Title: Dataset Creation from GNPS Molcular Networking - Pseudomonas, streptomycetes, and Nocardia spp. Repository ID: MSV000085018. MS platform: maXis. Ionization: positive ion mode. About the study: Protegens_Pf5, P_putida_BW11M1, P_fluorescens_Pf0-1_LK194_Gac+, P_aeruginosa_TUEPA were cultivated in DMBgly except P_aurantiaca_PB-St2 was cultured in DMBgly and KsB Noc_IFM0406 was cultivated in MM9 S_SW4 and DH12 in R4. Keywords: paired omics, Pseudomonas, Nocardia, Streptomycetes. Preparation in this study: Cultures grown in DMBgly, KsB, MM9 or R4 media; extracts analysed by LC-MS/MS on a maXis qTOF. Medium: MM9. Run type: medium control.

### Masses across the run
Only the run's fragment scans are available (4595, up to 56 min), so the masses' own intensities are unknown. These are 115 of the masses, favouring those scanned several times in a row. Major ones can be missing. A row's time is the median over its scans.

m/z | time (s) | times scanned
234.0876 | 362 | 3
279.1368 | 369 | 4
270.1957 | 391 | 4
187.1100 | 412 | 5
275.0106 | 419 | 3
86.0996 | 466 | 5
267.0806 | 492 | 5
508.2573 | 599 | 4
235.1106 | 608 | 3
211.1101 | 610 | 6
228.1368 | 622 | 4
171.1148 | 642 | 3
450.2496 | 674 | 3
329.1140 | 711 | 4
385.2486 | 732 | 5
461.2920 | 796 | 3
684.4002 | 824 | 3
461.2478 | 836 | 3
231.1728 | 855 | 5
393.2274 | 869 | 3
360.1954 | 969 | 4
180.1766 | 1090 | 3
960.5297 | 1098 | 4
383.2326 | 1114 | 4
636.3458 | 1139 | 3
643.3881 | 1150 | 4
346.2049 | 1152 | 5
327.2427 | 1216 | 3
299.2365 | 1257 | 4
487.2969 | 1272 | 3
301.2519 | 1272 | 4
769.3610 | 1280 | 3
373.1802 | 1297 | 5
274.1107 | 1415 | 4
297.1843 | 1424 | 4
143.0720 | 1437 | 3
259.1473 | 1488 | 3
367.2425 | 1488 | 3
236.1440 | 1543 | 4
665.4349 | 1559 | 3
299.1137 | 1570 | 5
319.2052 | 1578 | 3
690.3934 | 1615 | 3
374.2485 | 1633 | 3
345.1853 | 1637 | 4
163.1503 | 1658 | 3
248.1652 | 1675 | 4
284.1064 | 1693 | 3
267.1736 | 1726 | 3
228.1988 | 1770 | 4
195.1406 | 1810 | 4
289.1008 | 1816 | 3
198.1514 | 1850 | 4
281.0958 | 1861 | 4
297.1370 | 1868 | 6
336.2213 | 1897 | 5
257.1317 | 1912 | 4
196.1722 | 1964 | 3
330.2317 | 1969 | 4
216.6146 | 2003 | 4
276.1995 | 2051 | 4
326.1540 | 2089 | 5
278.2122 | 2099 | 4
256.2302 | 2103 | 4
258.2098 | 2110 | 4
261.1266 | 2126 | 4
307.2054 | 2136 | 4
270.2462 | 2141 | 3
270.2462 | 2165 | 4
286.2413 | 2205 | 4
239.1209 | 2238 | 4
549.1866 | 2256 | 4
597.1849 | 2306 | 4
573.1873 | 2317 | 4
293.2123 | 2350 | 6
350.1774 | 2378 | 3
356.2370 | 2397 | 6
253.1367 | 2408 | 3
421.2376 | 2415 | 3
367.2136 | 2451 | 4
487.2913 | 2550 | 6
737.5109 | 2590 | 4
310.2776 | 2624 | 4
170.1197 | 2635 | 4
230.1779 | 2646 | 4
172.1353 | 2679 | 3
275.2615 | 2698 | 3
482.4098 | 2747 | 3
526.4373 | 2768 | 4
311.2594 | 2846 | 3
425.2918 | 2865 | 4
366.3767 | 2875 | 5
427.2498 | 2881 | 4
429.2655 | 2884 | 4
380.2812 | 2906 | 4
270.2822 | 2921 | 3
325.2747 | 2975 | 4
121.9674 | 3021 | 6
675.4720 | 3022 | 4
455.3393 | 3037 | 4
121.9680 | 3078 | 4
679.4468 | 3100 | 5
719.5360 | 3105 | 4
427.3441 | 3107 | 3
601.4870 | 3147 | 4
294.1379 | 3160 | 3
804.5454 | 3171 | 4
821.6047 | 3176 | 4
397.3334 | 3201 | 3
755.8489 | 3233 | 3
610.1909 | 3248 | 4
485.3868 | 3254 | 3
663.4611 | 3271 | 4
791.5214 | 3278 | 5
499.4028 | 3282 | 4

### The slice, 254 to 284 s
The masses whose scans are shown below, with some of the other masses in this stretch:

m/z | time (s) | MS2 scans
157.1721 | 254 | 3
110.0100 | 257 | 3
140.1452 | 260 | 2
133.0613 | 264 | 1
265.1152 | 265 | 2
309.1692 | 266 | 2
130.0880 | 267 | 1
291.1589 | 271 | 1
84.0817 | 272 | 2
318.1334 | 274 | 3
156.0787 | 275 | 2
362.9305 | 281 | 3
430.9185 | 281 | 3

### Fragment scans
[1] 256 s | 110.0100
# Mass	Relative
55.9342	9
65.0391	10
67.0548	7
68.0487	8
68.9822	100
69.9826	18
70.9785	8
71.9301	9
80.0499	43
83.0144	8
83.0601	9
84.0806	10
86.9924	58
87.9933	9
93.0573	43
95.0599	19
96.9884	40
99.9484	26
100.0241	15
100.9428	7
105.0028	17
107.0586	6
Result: No annotation.

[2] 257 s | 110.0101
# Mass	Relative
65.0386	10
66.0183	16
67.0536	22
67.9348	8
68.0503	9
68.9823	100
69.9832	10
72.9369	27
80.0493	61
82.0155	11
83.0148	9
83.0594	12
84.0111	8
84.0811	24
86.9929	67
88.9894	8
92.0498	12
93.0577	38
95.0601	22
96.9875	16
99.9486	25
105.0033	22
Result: Neutral losses: CO2 to 66.0183.

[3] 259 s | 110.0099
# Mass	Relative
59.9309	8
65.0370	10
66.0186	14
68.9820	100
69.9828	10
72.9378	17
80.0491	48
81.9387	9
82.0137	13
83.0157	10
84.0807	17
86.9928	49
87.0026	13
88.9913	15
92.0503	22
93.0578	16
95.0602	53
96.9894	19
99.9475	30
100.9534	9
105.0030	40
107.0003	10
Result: Neutral losses: CO to 82.0137, CO2 to 66.0186.

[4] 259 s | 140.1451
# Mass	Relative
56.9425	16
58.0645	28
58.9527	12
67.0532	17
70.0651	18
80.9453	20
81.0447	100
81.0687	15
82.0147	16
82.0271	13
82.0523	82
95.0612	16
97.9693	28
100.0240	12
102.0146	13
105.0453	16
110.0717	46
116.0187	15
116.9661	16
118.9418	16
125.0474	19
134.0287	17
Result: Ion formula probably C9H18N+. This ion alone may not settle the call. Much of the strong signal is not assigned to this ion.

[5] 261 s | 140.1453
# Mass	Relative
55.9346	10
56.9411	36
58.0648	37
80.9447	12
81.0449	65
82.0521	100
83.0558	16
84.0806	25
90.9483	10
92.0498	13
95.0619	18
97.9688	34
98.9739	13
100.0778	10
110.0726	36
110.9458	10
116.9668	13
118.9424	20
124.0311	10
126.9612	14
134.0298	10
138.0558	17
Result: Neutral losses: C4H8 to 84.0806.

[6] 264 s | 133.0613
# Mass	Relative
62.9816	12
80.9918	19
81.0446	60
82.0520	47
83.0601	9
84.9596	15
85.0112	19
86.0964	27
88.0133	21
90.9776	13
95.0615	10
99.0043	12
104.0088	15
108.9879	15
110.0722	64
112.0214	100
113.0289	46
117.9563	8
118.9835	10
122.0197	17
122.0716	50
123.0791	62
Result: Small ions: 83.0601 C4H7N2+, 81.0446 C4H5N2+.

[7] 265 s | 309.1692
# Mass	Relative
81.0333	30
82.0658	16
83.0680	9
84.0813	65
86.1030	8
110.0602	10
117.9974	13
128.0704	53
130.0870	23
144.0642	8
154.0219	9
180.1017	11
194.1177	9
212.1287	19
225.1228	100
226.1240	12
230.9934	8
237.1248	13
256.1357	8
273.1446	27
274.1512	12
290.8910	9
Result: Tentatively fructosyl-lysine, NC(CCCCNCC(=O)C(O)C(O)C(O)CO)C(=O)O (C12H24N2O7, [M+H]+). Class: Carboxylic acids and derivatives.
Peak assignments:
  81.0333: C5H5O+
  82.0658: C5H8N+
  84.0813: C5H10N+
  110.0602: C6H8NO+
  128.0704: C6H10NO2+
  130.0870: C6H12NO2+
  180.1017: C10H14NO2+
  194.1177: C11H16NO2+
  212.1287: C11H18NO3+
  225.1228: C11H17N2O3+
  273.1446: C12H21N2O5+
Possible structures for C12H24N2O7 [M+H]+ (probability):
  fructosyl-lysine, NC(CCCCNCC(=O)C(O)C(O)C(O)CO)C(=O)O 0.58
  NC(CCCCNCC1(O)OCC(O)C(O)C1O)C(=O)O 0.03
  none of these 0.39

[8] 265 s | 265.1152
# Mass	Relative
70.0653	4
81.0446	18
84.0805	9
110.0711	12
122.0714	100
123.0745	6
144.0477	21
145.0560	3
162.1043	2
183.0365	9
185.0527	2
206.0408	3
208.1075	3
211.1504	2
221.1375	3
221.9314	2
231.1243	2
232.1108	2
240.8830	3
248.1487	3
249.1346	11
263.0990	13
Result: Ion formula probably C12H17N4OS+. Class: Diazines.
Peak assignments:
  81.0446: C4H5N2+
  84.0805: C5H10N+
  110.0711: C5H8N3+
  122.0714: C6H8N3+
  144.0477: C6H10NOS+

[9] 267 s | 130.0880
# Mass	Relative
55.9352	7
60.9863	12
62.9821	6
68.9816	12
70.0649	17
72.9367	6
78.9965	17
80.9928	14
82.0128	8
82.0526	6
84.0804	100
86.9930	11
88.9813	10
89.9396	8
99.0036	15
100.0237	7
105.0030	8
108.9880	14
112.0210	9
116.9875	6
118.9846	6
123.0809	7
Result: Ion formula probably C6H12NO2+. Class: Carboxylic acids and derivatives.
Peak assignments:
  70.0649: C4H8N+
  84.0804: C5H10N+
Possible structures for C6H11NO2 [M+H]+ (probability):
  cycloleucine, NC1(C(=O)O)CCCC1 0.22
  none of these 0.78

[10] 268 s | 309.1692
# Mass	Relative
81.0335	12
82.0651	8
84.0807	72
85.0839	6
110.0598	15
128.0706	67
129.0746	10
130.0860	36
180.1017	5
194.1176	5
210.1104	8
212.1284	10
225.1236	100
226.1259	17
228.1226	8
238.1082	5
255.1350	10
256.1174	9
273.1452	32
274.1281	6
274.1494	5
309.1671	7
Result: [M+H]+ of C12H24N2O7, probably fructosyl-lysine, NC(CCCCNCC(=O)C(O)C(O)C(O)CO)C(=O)O. Class: Carboxylic acids and derivatives.
Peak assignments:
  81.0335: C5H5O+
  82.0651: C5H8N+
  84.0807: C5H10N+
  110.0598: C6H8NO+
  128.0706: C6H10NO2+
  130.0860: C6H12NO2+ from *CCCCC(N)C(=O)O
  180.1017: C10H14NO2+
  194.1176: C11H16NO2+
  212.1284: C11H18NO3+
  225.1236: C11H17N2O3+
  228.1226: C11H18NO4+
  238.1082: C12H16NO4+
  255.1350: C12H19N2O4+
  256.1174: C12H18NO5+
  273.1452: C12H21N2O5+
  274.1281: C12H20NO6+
  309.1671: C12H25N2O7+ precursor
Possible structures for C12H24N2O7 [M+H]+ (probability):
  fructosyl-lysine, NC(CCCCNCC(=O)C(O)C(O)C(O)CO)C(=O)O 0.80
  none of these 0.20

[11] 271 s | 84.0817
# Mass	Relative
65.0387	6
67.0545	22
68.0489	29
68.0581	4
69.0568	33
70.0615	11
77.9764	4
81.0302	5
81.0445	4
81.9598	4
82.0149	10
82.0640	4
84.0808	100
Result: The ion is C5H10N+. May be an in-source fragment.
Peak assignments:
  67.0545: C5H7+
  68.0489: C4H6N+
  84.0808: C5H10N+ precursor

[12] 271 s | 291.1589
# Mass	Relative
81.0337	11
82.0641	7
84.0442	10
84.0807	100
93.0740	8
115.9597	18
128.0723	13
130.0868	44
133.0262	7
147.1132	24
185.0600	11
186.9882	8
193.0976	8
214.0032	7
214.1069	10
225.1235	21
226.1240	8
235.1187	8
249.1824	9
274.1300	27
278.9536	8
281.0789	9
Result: Elutes with scan 10, and the two masses fit one molecule, C12H24N2O7, as [M+H]+ there and [M+H-H2O]+ here. That would make the ion C12H23N2O6+.
Peak assignments:
  81.0337: C5H5O+
  84.0442: C4H6NO+
  84.0807: C5H10N+
  130.0868: C6H12NO2+
  147.1132: C6H15N2O2+
  193.0976: C10H13N2O2+
  214.1069: C10H16NO4+
  225.1235: C11H17N2O3+
  235.1187: C10H19O6+

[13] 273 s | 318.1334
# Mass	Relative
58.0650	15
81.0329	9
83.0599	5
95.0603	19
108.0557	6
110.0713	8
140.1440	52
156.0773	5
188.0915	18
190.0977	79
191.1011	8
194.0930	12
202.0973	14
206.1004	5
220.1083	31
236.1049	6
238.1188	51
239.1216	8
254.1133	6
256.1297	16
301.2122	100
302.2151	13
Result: Ion formula probably C12H20N3O7+. This spectrum alone may not be enough to confirm it.
Peak assignments:
  58.0650: C3H8N+
  81.0329: C5H5O+
  83.0599: C4H7N2+
  95.0603: C5H7N2+
  108.0557: C5H6N3+
  110.0713: C5H8N3+
  140.1440: C9H18N+
  156.0773: C6H10N3O2+
  188.0915: C8H14NO4+
  190.0977: C10H12N3O+
  194.0930: C9H12N3O2+
  202.0973: C11H12N3O+
  220.1083: C11H14N3O2+
  238.1188: C11H16N3O3+
  254.1133: C11H16N3O4+
  256.1297: C11H18N3O4+
Possible structures for C12H19N3O7 [M+H]+ (probability):
  N-(1-Deoxy-1-fructosyl)histidine, O=C(O)C(Cc1c[nH]cn1)NCC1(O)OC(CO)C(O)C1O 0.14
  <small>D</small>-Fructose-<small>L</small>-histidine, O=C(O)C(Cc1cnc[nH]1)NCC(=O)C(O)C(O)C(O)CO 0.12
  O=C(O)C(Cc1cnc[nH]1)NCC1(O)OCC(O)C(O)C1O 0.03
  none of these 0.71

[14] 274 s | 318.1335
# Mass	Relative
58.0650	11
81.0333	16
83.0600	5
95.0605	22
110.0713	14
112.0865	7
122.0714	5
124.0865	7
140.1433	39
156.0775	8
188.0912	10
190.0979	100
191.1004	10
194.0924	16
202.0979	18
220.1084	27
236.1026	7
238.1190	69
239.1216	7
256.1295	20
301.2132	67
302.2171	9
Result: Ion formula probably C12H20N3O7+. This spectrum alone may not be enough to confirm it.
Peak assignments:
  58.0650: C3H8N+
  81.0333: C5H5O+
  83.0600: C4H7N2+
  95.0605: C5H7N2+
  110.0713: C5H8N3+
  112.0865: C5H10N3+
  122.0714: C6H8N3+
  124.0865: C6H10N3+
  140.1433: C9H18N+
  156.0775: C6H10N3O2+
  188.0912: C8H14NO4+
  190.0979: C10H12N3O+
  194.0924: C9H12N3O2+
  202.0979: C11H12N3O+
  220.1084: C11H14N3O2+
  236.1026: C11H14N3O3+
  238.1190: C11H16N3O3+
  256.1295: C11H18N3O4+
Possible structures for C12H19N3O7 [M+H]+ (probability):
  N-(1-Deoxy-1-fructosyl)histidine, O=C(O)C(Cc1c[nH]cn1)NCC1(O)OC(CO)C(O)C1O 0.14
  <small>D</small>-Fructose-<small>L</small>-histidine, O=C(O)C(Cc1cnc[nH]1)NCC(=O)C(O)C(O)C(O)CO 0.12
  O=C(O)C(Cc1cnc[nH]1)NCC1(O)OCC(O)C(O)C1O 0.03
  none of these 0.71

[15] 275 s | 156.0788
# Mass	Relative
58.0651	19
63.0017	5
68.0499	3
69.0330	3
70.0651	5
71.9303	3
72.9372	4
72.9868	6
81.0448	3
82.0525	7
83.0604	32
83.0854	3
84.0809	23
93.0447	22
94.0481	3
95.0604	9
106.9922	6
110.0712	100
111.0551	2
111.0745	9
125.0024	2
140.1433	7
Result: Tentatively histidine, NC(Cc1c[nH]cn1)C(=O)O (C6H9N3O2, [M+H]+). Class: Carboxylic acids and derivatives.
Peak assignments:
  58.0651: C3H8N+
  70.0651: C4H8N+
  83.0604: C4H7N2+
  84.0809: C5H10N+
  93.0447: C5H5N2+
  95.0604: C5H7N2+
  110.0712: C5H8N3+
Possible structures for C6H9N3O2 [M+H]+ (probability):
  histidine, NC(Cc1c[nH]cn1)C(=O)O 0.68
  [2-amino-2-(1H-imidazol-5-yl)ethyl] formate, NC(COC=O)c1cnc[nH]1 0.05
  none of these 0.27

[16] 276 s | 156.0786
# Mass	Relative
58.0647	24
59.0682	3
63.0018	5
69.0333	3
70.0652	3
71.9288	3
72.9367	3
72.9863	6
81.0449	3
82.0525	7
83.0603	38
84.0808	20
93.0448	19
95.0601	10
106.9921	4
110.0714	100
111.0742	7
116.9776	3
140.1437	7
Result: [M+H]+ of C6H9N3O2. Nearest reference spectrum histidine, NC(Cc1cnc[nH]1)C(=O)O; the fit is partial, so an isomer is as likely. (Organic acids and derivatives / Carboxylic acids and derivatives).
Peak assignments:
  81.0449: C4H5N2+
  83.0603: C4H7N2+
  93.0448: C5H5N2+
  95.0601: C5H7N2+
  110.0714: C5H8N3+

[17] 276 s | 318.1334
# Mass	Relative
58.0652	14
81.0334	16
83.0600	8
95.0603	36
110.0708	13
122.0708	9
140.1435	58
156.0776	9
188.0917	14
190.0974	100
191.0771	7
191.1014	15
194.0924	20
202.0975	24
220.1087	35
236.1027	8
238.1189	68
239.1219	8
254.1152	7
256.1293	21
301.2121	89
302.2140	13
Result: Ion formula probably C12H20N3O7+. This spectrum alone may not be enough to confirm it.
Peak assignments:
  58.0652: C3H8N+
  81.0334: C5H5O+
  83.0600: C4H7N2+
  95.0603: C5H7N2+
  110.0708: C5H8N3+
  122.0708: C6H8N3+
  140.1435: C9H18N+
  156.0776: C6H10N3O2+
  188.0917: C8H14NO4+
  190.0974: C10H12N3O+
  194.0924: C9H12N3O2+
  202.0975: C11H12N3O+
  220.1087: C11H14N3O2+
  236.1027: C11H14N3O3+
  238.1189: C11H16N3O3+
  256.1293: C11H18N3O4+
Possible structures for C12H19N3O7 [M+H]+ (probability):
  N-(1-Deoxy-1-fructosyl)histidine, O=C(O)C(Cc1c[nH]cn1)NCC1(O)OC(CO)C(O)C1O 0.12
  <small>D</small>-Fructose-<small>L</small>-histidine, O=C(O)C(Cc1cnc[nH]1)NCC(=O)C(O)C(O)C(O)CO 0.11
  none of these 0.77

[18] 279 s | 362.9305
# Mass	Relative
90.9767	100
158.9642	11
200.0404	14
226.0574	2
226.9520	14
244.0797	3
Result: Likely inorganic or metal-containing ion.

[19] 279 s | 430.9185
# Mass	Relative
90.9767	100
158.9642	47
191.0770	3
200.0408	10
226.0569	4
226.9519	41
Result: Probably not a sample metabolite as such: salt cluster ion, C6H6O12Na7+.

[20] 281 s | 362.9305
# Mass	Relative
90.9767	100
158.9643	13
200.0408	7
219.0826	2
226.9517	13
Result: Likely inorganic or metal-containing ion.

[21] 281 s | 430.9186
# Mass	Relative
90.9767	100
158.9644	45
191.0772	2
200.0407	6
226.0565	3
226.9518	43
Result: Probably not a sample metabolite as such: salt cluster ion, C6H6O12Na7+.

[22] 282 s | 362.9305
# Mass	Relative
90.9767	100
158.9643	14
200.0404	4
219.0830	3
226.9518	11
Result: Likely inorganic or metal-containing ion.

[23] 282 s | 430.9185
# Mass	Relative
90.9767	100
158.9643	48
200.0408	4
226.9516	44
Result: Probably not a sample metabolite as such: salt cluster ion, C6H6O12Na7+.

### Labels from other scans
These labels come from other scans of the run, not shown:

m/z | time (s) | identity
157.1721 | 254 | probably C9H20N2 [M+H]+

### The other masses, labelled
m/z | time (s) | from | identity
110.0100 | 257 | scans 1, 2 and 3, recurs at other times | unknown (perhaps background, or a peak's tail)
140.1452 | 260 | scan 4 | tentatively C9H18N+ (the spectrum may be mixed)
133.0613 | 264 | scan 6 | unknown
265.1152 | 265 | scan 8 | tentatively C12H17N4OS+
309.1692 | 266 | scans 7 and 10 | likely fructosyl-lysine, C12H24N2O7 [M+H]+
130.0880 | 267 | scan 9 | tentatively C6H12NO2+
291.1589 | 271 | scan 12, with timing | probably [M+H-H2O]+ of the molecule that gives 309.1692 (likely fructosyl-lysine)
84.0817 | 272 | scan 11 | C5H10N+
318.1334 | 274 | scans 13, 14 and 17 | tentatively C12H20N3O7+
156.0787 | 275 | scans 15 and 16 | tentatively histidine, C6H9N3O2 [M+H]+
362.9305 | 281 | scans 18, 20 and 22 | probably an inorganic or metal-containing ion
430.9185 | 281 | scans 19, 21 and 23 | probably a salt cluster ion

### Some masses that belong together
- At 266 s, 2 masses probably come from one molecule, likely fructosyl-lysine (C12H24N2O7): 309.1692 [M+H]+ and 291.1589 [M+H-H2O]+.